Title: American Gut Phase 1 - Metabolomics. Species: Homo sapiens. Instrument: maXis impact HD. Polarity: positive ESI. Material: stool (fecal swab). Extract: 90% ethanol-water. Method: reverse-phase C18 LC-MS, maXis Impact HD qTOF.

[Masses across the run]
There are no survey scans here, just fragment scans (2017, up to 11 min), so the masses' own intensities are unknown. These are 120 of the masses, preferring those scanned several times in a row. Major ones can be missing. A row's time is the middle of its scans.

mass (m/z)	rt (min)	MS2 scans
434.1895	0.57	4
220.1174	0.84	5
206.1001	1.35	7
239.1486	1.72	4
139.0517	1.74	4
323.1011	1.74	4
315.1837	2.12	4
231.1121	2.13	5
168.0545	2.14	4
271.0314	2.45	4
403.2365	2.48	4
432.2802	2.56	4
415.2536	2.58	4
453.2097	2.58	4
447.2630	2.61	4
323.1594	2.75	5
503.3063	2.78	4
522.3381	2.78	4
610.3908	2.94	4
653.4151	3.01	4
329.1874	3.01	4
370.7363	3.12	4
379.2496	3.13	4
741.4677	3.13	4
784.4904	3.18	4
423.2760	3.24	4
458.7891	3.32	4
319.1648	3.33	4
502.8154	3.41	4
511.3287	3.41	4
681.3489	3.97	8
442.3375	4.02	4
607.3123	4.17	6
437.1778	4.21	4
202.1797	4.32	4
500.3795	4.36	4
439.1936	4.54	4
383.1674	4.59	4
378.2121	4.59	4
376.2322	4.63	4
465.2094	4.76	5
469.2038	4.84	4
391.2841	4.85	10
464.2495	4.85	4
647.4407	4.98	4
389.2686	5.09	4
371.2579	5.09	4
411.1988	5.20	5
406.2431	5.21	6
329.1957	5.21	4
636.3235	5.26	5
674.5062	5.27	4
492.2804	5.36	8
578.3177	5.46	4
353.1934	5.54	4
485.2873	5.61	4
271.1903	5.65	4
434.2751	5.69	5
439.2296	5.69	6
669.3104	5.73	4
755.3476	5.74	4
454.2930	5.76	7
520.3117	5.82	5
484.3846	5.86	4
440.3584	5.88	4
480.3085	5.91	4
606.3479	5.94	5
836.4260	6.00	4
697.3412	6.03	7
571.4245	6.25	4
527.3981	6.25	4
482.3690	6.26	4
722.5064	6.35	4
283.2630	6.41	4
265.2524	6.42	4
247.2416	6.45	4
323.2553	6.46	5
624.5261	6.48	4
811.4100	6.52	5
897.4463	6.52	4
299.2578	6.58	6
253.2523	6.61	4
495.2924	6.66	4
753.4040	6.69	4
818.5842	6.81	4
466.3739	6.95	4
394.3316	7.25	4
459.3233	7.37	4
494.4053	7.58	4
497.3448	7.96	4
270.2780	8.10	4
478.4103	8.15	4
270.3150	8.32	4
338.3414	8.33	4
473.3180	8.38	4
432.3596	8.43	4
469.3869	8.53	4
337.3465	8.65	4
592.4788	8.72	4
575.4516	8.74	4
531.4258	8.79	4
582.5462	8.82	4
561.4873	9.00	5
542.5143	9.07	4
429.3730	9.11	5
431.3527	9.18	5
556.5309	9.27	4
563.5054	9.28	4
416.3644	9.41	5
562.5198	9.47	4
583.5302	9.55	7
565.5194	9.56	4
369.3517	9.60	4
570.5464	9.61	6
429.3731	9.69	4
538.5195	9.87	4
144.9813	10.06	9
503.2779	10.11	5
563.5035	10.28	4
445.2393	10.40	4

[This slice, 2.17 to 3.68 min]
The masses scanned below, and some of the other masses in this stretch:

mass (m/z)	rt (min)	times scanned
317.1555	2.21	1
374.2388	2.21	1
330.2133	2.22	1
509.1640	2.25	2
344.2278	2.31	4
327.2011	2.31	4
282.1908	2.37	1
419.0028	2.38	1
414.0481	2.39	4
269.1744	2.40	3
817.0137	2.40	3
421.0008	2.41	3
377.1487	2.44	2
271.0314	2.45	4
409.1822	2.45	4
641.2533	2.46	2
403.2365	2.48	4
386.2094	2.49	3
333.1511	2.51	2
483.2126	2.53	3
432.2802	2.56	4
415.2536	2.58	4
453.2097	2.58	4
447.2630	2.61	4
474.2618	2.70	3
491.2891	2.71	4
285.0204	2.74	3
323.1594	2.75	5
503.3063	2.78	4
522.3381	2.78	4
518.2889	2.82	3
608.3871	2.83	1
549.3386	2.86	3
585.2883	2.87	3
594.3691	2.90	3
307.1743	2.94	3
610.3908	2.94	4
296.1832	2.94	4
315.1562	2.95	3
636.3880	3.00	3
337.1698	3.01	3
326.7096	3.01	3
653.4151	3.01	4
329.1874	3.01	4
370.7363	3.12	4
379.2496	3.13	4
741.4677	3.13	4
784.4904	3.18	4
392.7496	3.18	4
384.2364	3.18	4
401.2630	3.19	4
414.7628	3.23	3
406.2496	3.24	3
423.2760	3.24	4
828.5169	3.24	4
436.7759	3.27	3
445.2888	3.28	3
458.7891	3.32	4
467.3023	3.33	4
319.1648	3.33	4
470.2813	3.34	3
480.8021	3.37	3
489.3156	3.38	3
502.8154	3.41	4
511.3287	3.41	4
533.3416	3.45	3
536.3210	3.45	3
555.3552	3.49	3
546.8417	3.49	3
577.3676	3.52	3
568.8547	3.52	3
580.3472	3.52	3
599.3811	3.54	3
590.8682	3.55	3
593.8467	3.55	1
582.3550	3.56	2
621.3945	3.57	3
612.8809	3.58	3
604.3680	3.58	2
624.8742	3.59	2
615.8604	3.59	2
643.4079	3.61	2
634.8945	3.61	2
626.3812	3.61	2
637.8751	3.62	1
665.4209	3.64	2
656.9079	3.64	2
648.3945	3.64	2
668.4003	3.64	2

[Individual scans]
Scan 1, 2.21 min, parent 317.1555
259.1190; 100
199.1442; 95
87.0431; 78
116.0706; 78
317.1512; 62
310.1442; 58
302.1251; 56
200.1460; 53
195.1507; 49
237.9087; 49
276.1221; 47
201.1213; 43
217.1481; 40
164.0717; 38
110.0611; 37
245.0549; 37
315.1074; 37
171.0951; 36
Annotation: By mass alone: 116.0706 C5H10NO2+, 87.0431 C4H7O2+. Formula: undetermined. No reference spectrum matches.

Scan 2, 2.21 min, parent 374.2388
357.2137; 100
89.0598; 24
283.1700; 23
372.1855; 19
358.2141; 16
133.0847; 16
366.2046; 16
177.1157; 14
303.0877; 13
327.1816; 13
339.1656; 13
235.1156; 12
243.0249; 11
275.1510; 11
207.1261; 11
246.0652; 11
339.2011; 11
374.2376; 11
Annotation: The ion is C15H36NO9+. This scan alone may not settle the call.

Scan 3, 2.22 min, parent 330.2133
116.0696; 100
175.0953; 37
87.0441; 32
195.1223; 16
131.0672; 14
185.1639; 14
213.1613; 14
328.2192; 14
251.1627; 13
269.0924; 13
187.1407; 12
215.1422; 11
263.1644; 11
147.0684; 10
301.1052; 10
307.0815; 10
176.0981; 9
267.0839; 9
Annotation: By mass alone: 116.0696 C5H10NO2+, 87.0441 C4H7O2+. Formula: undetermined. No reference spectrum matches.

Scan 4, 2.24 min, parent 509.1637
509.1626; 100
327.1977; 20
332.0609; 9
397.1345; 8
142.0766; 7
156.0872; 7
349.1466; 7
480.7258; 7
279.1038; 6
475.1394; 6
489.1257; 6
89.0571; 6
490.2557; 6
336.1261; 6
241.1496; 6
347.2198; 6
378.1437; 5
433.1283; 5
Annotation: Formula: undetermined. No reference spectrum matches.

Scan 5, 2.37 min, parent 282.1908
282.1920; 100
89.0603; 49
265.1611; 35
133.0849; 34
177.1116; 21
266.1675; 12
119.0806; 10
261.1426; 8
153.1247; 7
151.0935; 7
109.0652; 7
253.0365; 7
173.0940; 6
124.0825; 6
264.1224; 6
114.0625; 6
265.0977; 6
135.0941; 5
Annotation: The ion is C12H28NO6+.

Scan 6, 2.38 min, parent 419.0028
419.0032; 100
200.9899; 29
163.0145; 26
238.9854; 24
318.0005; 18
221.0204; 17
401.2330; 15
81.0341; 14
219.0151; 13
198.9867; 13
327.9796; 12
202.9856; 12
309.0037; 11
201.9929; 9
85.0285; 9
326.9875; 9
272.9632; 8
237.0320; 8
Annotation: Tentative composition C12H19Cl3NaO8+. Another ion of the same compound would help confirm this.

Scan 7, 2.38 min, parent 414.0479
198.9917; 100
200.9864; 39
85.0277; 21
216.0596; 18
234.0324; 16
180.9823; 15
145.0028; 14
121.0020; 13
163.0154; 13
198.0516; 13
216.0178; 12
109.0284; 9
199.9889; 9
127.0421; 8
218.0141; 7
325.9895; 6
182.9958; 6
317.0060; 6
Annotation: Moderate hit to Sucralose, OCC1OC(OC2(CCl)OC(CCl)C(O)C2O)C(O)C(O)C1Cl; C12H19Cl3O8 as [M+NH4]+. The formula is firmer than the structure. (Organic oxygen compounds > Organooxygen compounds).
Assigned peaks:
216.0178 C6H12Cl2NO3+
198.9917 C6H9Cl2O3+
198.0516 C6H13ClNO4+
180.9823 C6H7Cl2O2+
163.0154 C6H8ClO3+
85.0277 C4H5O2+

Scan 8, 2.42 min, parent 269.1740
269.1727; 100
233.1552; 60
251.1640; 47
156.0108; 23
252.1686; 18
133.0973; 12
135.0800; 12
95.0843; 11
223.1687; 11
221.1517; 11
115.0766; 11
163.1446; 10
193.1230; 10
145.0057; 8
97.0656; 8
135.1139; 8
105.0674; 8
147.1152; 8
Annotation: The ion is C15H25O4+.

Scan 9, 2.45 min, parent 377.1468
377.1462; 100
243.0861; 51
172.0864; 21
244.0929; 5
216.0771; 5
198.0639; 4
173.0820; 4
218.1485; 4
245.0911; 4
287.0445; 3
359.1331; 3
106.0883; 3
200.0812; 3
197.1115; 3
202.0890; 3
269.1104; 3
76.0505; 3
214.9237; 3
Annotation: Tentatively Riboflavin, Cc1cc2nc3c(=O)[nH]c(=O)nc-3n(CC(O)C(O)C(O)CO)c2cc1C (C17H20N4O6, [M+H]+). Estimated probability 0.58. Likely class: Pteridines and derivatives.
Assigned peaks:
377.1462 C17H21N4O6+ (precursor)
359.1331 C17H19N4O5+
244.0929 C9H14N3O5+
216.0771 C11H10N3O2+
200.0812 C11H10N3O+
173.0820 C9H9N4+
172.0864 C10H10N3+
Structure candidates for C17H20N4O6 [M+H]+, most likely first:
Riboflavin, Cc1cc2nc3c(=O)[nH]c(=O)nc-3n(CC(O)C(O)C(O)CO)c2cc1C, p=58%
Cc1ccc2c(nc3c(=O)[nH]c(=O)nc-3n2CC(O)C(O)C(O)CO)c1C, p=7%
other, p=35%

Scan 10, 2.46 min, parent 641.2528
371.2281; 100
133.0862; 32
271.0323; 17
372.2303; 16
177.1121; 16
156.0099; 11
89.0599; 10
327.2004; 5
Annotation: By mass alone: 89.0599 C4H9O2+. Formula: undetermined. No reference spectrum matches.

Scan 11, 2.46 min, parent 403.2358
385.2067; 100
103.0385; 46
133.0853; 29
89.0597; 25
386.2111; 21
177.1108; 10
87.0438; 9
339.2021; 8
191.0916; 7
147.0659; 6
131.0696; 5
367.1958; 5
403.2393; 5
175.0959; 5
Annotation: Reads as magnesium adduct ion (MgC14H36N4O6Na+). Estimated probability 0.73.

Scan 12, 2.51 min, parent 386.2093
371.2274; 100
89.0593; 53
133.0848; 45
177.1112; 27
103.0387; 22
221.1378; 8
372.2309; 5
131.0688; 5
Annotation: Reads as magnesium adduct ion (MgC13H34N2O9+). This scan alone may not settle the call. Estimated probability 0.72.

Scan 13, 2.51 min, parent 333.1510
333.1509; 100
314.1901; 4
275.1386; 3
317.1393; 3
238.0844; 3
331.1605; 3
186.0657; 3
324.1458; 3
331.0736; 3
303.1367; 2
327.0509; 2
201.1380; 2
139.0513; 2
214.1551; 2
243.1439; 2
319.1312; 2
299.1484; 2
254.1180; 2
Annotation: Tentative composition C13H26NaO8+. Another ion of the same compound would help confirm this.

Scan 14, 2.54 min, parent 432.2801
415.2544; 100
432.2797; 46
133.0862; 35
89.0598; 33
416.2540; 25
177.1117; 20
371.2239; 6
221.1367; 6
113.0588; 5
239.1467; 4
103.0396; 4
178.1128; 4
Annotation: Likely Nonaethylene glycol, OCCOCCOCCOCCOCCOCCOCCOCCOCCO (C18H38O10, [M+NH4]+). Estimated probability 0.85. Likely class: Organooxygen compounds.
Assigned peaks:
415.2544 C18H39O10+
221.1367 C10H21O5+
177.1117 C8H17O4+
113.0588 C6H9O2+
103.0396 C4H7O3+
89.0598 C4H9O2+
Structure candidates for C18H38O10 [M+NH4]+, most likely first:
Nonaethylene glycol, OCCOCCOCCOCCOCCOCCOCCOCCOCCO, p=85%
other, p=15%

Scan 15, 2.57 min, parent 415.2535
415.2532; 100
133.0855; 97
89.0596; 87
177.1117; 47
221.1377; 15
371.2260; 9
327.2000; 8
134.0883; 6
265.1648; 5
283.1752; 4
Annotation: Appears at about the same time as scan 14, and the two masses fit one molecule, C18H38O10, as [M+NH4]+ there and [M+H]+ here. [M+H]+ of Nonaethylene glycol (C18H38O10); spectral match. C(CO)OCCOCCOCCOCCOCCOCCOCCOCCO. Compound class: Organooxygen compounds.
Assigned peaks:
415.2532 C18H39O10+ (precursor)
371.2260 C16H35O9+
327.2000 C14H31O8+
283.1752 C12H27O7+
265.1648 C12H25O6+
221.1377 C10H21O5+
177.1117 C8H17O4+
89.0596 C4H9O2+

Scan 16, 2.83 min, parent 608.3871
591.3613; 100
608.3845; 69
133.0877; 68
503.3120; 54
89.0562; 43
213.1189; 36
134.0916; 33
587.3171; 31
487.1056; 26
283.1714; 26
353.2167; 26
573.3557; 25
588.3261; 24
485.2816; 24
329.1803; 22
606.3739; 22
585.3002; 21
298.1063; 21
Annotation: Precursor loses NH3 to 591.3613. Formula: undetermined. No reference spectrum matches.

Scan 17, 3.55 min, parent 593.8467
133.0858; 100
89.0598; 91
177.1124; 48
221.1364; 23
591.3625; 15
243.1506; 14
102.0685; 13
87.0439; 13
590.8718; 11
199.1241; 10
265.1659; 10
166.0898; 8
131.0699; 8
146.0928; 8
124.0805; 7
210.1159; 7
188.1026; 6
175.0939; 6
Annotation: By mass alone: 89.0598 C4H9O2+, 87.0439 C4H7O2+. Formula: undetermined. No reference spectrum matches.

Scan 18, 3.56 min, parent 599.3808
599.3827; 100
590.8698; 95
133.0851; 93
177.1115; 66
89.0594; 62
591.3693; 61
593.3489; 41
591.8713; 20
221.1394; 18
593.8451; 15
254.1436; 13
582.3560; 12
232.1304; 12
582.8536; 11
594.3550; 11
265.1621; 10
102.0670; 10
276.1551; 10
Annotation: Precursor loses NH3 to 582.3560. By mass alone: 89.0594 C4H9O2+. Formula: undetermined. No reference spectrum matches.

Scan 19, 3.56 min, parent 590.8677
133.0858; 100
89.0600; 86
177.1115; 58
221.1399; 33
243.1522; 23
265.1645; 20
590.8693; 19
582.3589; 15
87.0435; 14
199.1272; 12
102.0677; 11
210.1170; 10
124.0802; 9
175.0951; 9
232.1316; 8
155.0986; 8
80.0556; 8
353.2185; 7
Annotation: By mass alone: 89.0600 C4H9O2+, 87.0435 C4H7O2+. Formula: undetermined. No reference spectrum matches.

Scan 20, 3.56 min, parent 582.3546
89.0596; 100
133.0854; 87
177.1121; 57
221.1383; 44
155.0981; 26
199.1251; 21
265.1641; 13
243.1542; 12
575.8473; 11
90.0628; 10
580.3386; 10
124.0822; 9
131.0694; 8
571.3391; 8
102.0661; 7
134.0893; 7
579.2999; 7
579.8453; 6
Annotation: By mass alone: 89.0596 C4H9O2+. Formula: undetermined. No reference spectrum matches.

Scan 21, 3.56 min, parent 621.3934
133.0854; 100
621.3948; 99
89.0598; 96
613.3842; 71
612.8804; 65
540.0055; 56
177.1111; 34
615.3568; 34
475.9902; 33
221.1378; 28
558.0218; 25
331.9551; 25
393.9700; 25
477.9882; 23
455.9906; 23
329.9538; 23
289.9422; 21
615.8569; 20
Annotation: By mass alone: 89.0598 C4H9O2+. Formula: undetermined. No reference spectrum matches.

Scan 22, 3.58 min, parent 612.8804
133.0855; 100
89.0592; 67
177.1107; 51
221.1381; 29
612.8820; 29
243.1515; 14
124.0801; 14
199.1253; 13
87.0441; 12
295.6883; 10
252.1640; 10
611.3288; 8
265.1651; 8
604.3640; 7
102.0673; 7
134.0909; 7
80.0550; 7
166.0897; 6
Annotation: By mass alone: 89.0592 C4H9O2+, 87.0441 C4H7O2+. Formula: undetermined. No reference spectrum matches.

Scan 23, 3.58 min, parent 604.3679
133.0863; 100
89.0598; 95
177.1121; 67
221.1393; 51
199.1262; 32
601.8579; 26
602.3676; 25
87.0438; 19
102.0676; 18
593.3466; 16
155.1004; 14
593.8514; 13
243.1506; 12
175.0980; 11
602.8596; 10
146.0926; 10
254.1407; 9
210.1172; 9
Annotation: Tentative composition C30H54NO11+. This scan alone may not settle the call. Estimated probability 0.85.
Assigned peaks:
177.1121 C8H17O4+
175.0980 C11H13NO+•
89.0598 C4H9O2+
87.0438 C4H7O2+

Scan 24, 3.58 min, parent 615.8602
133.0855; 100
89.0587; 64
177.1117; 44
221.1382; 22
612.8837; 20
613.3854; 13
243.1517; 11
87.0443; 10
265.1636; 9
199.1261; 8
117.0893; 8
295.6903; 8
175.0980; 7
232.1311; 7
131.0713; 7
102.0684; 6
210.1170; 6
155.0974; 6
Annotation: By mass alone: 89.0587 C4H9O2+, 87.0443 C4H7O2+. Formula: undetermined. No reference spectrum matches.

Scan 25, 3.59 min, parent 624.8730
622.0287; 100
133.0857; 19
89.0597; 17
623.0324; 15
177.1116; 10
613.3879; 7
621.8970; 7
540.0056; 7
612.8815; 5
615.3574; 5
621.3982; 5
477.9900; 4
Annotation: By mass alone: 89.0597 C4H9O2+. Formula: undetermined. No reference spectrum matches.

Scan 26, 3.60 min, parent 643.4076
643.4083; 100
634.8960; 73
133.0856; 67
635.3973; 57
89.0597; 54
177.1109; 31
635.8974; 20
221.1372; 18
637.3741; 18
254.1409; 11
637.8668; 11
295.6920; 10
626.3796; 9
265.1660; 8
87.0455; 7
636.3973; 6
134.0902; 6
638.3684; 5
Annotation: Precursor loses NH3 to 626.3796. By mass alone: 89.0597 C4H9O2+. Formula: undetermined. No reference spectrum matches.

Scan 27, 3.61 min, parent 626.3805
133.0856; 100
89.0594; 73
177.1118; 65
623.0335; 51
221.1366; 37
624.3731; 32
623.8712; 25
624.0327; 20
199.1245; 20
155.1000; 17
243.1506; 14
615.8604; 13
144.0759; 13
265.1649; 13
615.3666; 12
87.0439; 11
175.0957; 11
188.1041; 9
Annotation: By mass alone: 144.0759 C5H10N3O2+, 89.0594 C4H9O2+, 87.0439 C4H7O2+. Formula: undetermined. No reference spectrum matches.

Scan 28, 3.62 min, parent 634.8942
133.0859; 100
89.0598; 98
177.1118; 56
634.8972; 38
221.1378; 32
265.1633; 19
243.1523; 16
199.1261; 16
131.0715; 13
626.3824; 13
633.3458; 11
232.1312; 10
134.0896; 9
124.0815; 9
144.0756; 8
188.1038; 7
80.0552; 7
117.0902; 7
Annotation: By mass alone: 144.0756 C5H10N3O2+, 89.0598 C4H9O2+. Formula: undetermined. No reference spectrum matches.

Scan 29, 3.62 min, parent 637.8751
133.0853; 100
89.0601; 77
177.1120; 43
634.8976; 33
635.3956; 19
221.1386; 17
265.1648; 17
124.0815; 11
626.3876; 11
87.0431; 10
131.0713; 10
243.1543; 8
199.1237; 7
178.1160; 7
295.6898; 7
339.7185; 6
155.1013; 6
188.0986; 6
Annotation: By mass alone: 89.0601 C4H9O2+, 87.0431 C4H7O2+. Formula: undetermined. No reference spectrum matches.

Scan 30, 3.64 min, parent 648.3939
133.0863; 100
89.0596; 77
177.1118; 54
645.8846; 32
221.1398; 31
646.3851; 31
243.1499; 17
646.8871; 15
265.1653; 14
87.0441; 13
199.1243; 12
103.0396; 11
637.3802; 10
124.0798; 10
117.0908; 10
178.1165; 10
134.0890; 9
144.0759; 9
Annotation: Tentative composition C32H58NO12+. This scan alone may not settle the call. Estimated probability 0.77.
Assigned peaks:
265.1653 C12H25O6+
221.1398 C13H19NO2+•
177.1118 C8H17O4+
117.0908 C6H13O2+
103.0396 C4H7O3+
89.0596 C4H9O2+
87.0441 C4H7O2+

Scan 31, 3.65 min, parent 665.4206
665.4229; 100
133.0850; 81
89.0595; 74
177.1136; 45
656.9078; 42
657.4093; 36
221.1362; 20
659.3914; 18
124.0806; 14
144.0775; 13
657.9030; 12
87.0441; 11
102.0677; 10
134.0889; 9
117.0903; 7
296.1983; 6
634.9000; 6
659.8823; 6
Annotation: Tentative composition C32H66KO11+. This scan alone may not settle the call.

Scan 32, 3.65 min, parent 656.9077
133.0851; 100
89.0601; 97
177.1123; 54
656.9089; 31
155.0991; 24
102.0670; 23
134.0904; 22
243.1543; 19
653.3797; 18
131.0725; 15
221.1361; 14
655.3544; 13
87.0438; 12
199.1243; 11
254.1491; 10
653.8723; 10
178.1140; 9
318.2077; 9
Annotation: By mass alone: 89.0601 C4H9O2+, 87.0438 C4H7O2+. Formula: undetermined. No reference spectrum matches.

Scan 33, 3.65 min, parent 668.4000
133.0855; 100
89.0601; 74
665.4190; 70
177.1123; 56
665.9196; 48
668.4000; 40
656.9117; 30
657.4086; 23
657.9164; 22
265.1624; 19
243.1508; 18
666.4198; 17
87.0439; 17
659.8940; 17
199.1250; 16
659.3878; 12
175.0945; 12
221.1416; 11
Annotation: By mass alone: 89.0601 C4H9O2+, 87.0439 C4H7O2+. Formula: undetermined. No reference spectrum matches.

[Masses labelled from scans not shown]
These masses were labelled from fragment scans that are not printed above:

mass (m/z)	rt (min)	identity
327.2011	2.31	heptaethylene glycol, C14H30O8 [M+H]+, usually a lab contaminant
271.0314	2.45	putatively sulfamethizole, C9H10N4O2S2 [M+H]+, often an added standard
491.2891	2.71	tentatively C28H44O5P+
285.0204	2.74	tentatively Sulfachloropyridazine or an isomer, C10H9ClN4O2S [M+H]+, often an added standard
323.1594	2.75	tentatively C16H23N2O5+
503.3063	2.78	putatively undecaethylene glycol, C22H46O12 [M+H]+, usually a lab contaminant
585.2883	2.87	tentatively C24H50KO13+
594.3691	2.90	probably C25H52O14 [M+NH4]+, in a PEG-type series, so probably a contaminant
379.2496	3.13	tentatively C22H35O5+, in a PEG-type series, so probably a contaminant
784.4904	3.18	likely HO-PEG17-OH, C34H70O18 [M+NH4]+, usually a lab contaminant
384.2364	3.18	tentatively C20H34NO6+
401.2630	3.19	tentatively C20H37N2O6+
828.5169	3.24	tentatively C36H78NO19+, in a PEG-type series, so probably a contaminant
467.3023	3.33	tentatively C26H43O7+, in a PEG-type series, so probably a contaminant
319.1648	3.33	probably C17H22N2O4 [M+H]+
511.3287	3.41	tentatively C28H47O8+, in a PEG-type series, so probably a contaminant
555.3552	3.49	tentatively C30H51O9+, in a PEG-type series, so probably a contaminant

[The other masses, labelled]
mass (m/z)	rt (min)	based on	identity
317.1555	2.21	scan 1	unknown
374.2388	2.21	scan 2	probably C15H36NO9+
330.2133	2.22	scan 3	unknown
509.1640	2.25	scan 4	unknown
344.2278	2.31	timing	probably [M+NH4]+ of the molecule that gives 327.2011 (heptaethylene glycol), usually a lab contaminant
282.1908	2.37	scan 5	probably C12H28NO6+
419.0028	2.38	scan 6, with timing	probably [M+Na]+ of the molecule that gives 414.0481 (tentatively Sucralose or an isomer)
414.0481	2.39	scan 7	tentatively Sucralose or an isomer, C12H19Cl3O8 [M+NH4]+
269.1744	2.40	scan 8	probably C15H25O4+
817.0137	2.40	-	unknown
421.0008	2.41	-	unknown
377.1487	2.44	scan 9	tentatively Riboflavin, C17H20N4O6 [M+H]+
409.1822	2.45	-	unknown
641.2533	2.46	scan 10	unknown
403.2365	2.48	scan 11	probably a magnesium adduct ion
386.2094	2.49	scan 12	probably a magnesium adduct ion
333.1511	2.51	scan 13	tentatively C13H26NaO8+
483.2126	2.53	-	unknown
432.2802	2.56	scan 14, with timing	probably [M+NH4]+ of the molecule that gives 415.2536 (putatively Nonaethylene glycol), usually a lab contaminant
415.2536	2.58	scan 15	putatively Nonaethylene glycol, C18H38O10 [M+H]+, usually a lab contaminant
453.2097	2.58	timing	probably [M+K]+ of the molecule that gives 415.2536 (putatively Nonaethylene glycol), usually a lab contaminant
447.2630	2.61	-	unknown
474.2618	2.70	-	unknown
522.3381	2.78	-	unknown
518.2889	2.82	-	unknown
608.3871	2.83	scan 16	unknown
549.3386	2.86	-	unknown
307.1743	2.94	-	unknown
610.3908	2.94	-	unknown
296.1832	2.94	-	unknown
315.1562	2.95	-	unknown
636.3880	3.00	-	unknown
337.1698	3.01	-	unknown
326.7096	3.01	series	probably an ethoxylated polymer, in a series 44.026 Da apart in neutral mass
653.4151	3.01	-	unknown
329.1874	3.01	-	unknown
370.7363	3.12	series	probably an ethoxylated polymer, in a series 44.026 Da apart in neutral mass
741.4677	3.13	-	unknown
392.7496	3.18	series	probably an ethoxylated polymer, in a series 44.026 Da apart in neutral mass
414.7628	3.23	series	probably an ethoxylated polymer, in a series 44.026 Da apart in neutral mass
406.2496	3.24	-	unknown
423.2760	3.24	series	probably an ethoxylated polymer, in a series 44.026 Da apart in neutral mass
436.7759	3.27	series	probably an ethoxylated polymer, in a series 44.026 Da apart in neutral mass
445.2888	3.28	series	probably an ethoxylated polymer, in a series 44.026 Da apart in neutral mass
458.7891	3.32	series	probably an ethoxylated polymer, in a series 44.026 Da apart in neutral mass
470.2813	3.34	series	probably an ethoxylated polymer, in a series 44.026 Da apart in neutral mass
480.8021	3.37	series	probably an ethoxylated polymer, in a series 44.026 Da apart in neutral mass
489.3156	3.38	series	probably an ethoxylated polymer, in a series 44.026 Da apart in neutral mass
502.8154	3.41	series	probably an ethoxylated polymer, in a series 44.026 Da apart in neutral mass
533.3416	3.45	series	probably an ethoxylated polymer, in a series 44.026 Da apart in neutral mass
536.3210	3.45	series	probably an ethoxylated polymer, in a series 44.026 Da apart in neutral mass
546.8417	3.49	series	probably an ethoxylated polymer, in a series 44.026 Da apart in neutral mass
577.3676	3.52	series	probably an ethoxylated polymer, in a series 44.026 Da apart in neutral mass
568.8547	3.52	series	probably an ethoxylated polymer, in a series 44.026 Da apart in neutral mass
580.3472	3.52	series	probably an ethoxylated polymer, in a series 44.026 Da apart in neutral mass
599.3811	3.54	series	probably an ethoxylated polymer, in a series 44.026 Da apart in neutral mass
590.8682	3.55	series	probably an ethoxylated polymer, in a series 44.026 Da apart in neutral mass
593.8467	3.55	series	probably an ethoxylated polymer, in a series 44.026 Da apart in neutral mass
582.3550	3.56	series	probably an ethoxylated polymer, in a series 44.026 Da apart in neutral mass
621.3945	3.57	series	probably an ethoxylated polymer, in a series 44.026 Da apart in neutral mass
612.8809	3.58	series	probably an ethoxylated polymer, in a series 44.026 Da apart in neutral mass
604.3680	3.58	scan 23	tentatively C30H54NO11+, in a PEG-type series, so probably a contaminant
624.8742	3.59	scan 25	unknown
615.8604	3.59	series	probably an ethoxylated polymer, in a series 44.026 Da apart in neutral mass
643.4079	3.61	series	probably an ethoxylated polymer, in a series 44.026 Da apart in neutral mass
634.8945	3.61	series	probably an ethoxylated polymer, in a series 44.026 Da apart in neutral mass
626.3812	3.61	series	probably an ethoxylated polymer, in a series 44.026 Da apart in neutral mass
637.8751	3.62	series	probably an ethoxylated polymer, in a series 44.026 Da apart in neutral mass
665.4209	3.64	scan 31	tentatively C32H66KO11+, in a PEG-type series, so probably a contaminant
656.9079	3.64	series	probably an ethoxylated polymer, in a series 44.026 Da apart in neutral mass
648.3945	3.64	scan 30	tentatively C32H58NO12+, in a PEG-type series, so probably a contaminant
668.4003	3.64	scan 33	unknown

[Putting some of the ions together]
- At 2.31 min, 2 masses probably come from one molecule, heptaethylene glycol (C14H30O8), usually a lab contaminant: 327.2011 [M+H]+ and 344.2278 [M+NH4]+.
- At 2.39 min, 2 masses probably come from one molecule, tentatively Sucralose or an isomer (C12H19Cl3O8): 414.0481 [M+NH4]+ and 419.0028 [M+Na]+.
- At 2.58 min, 3 masses probably come from one molecule, putatively Nonaethylene glycol (C18H38O10), usually a lab contaminant: 415.2536 [M+H]+, 432.2802 [M+NH4]+ and 453.2097 [M+K]+.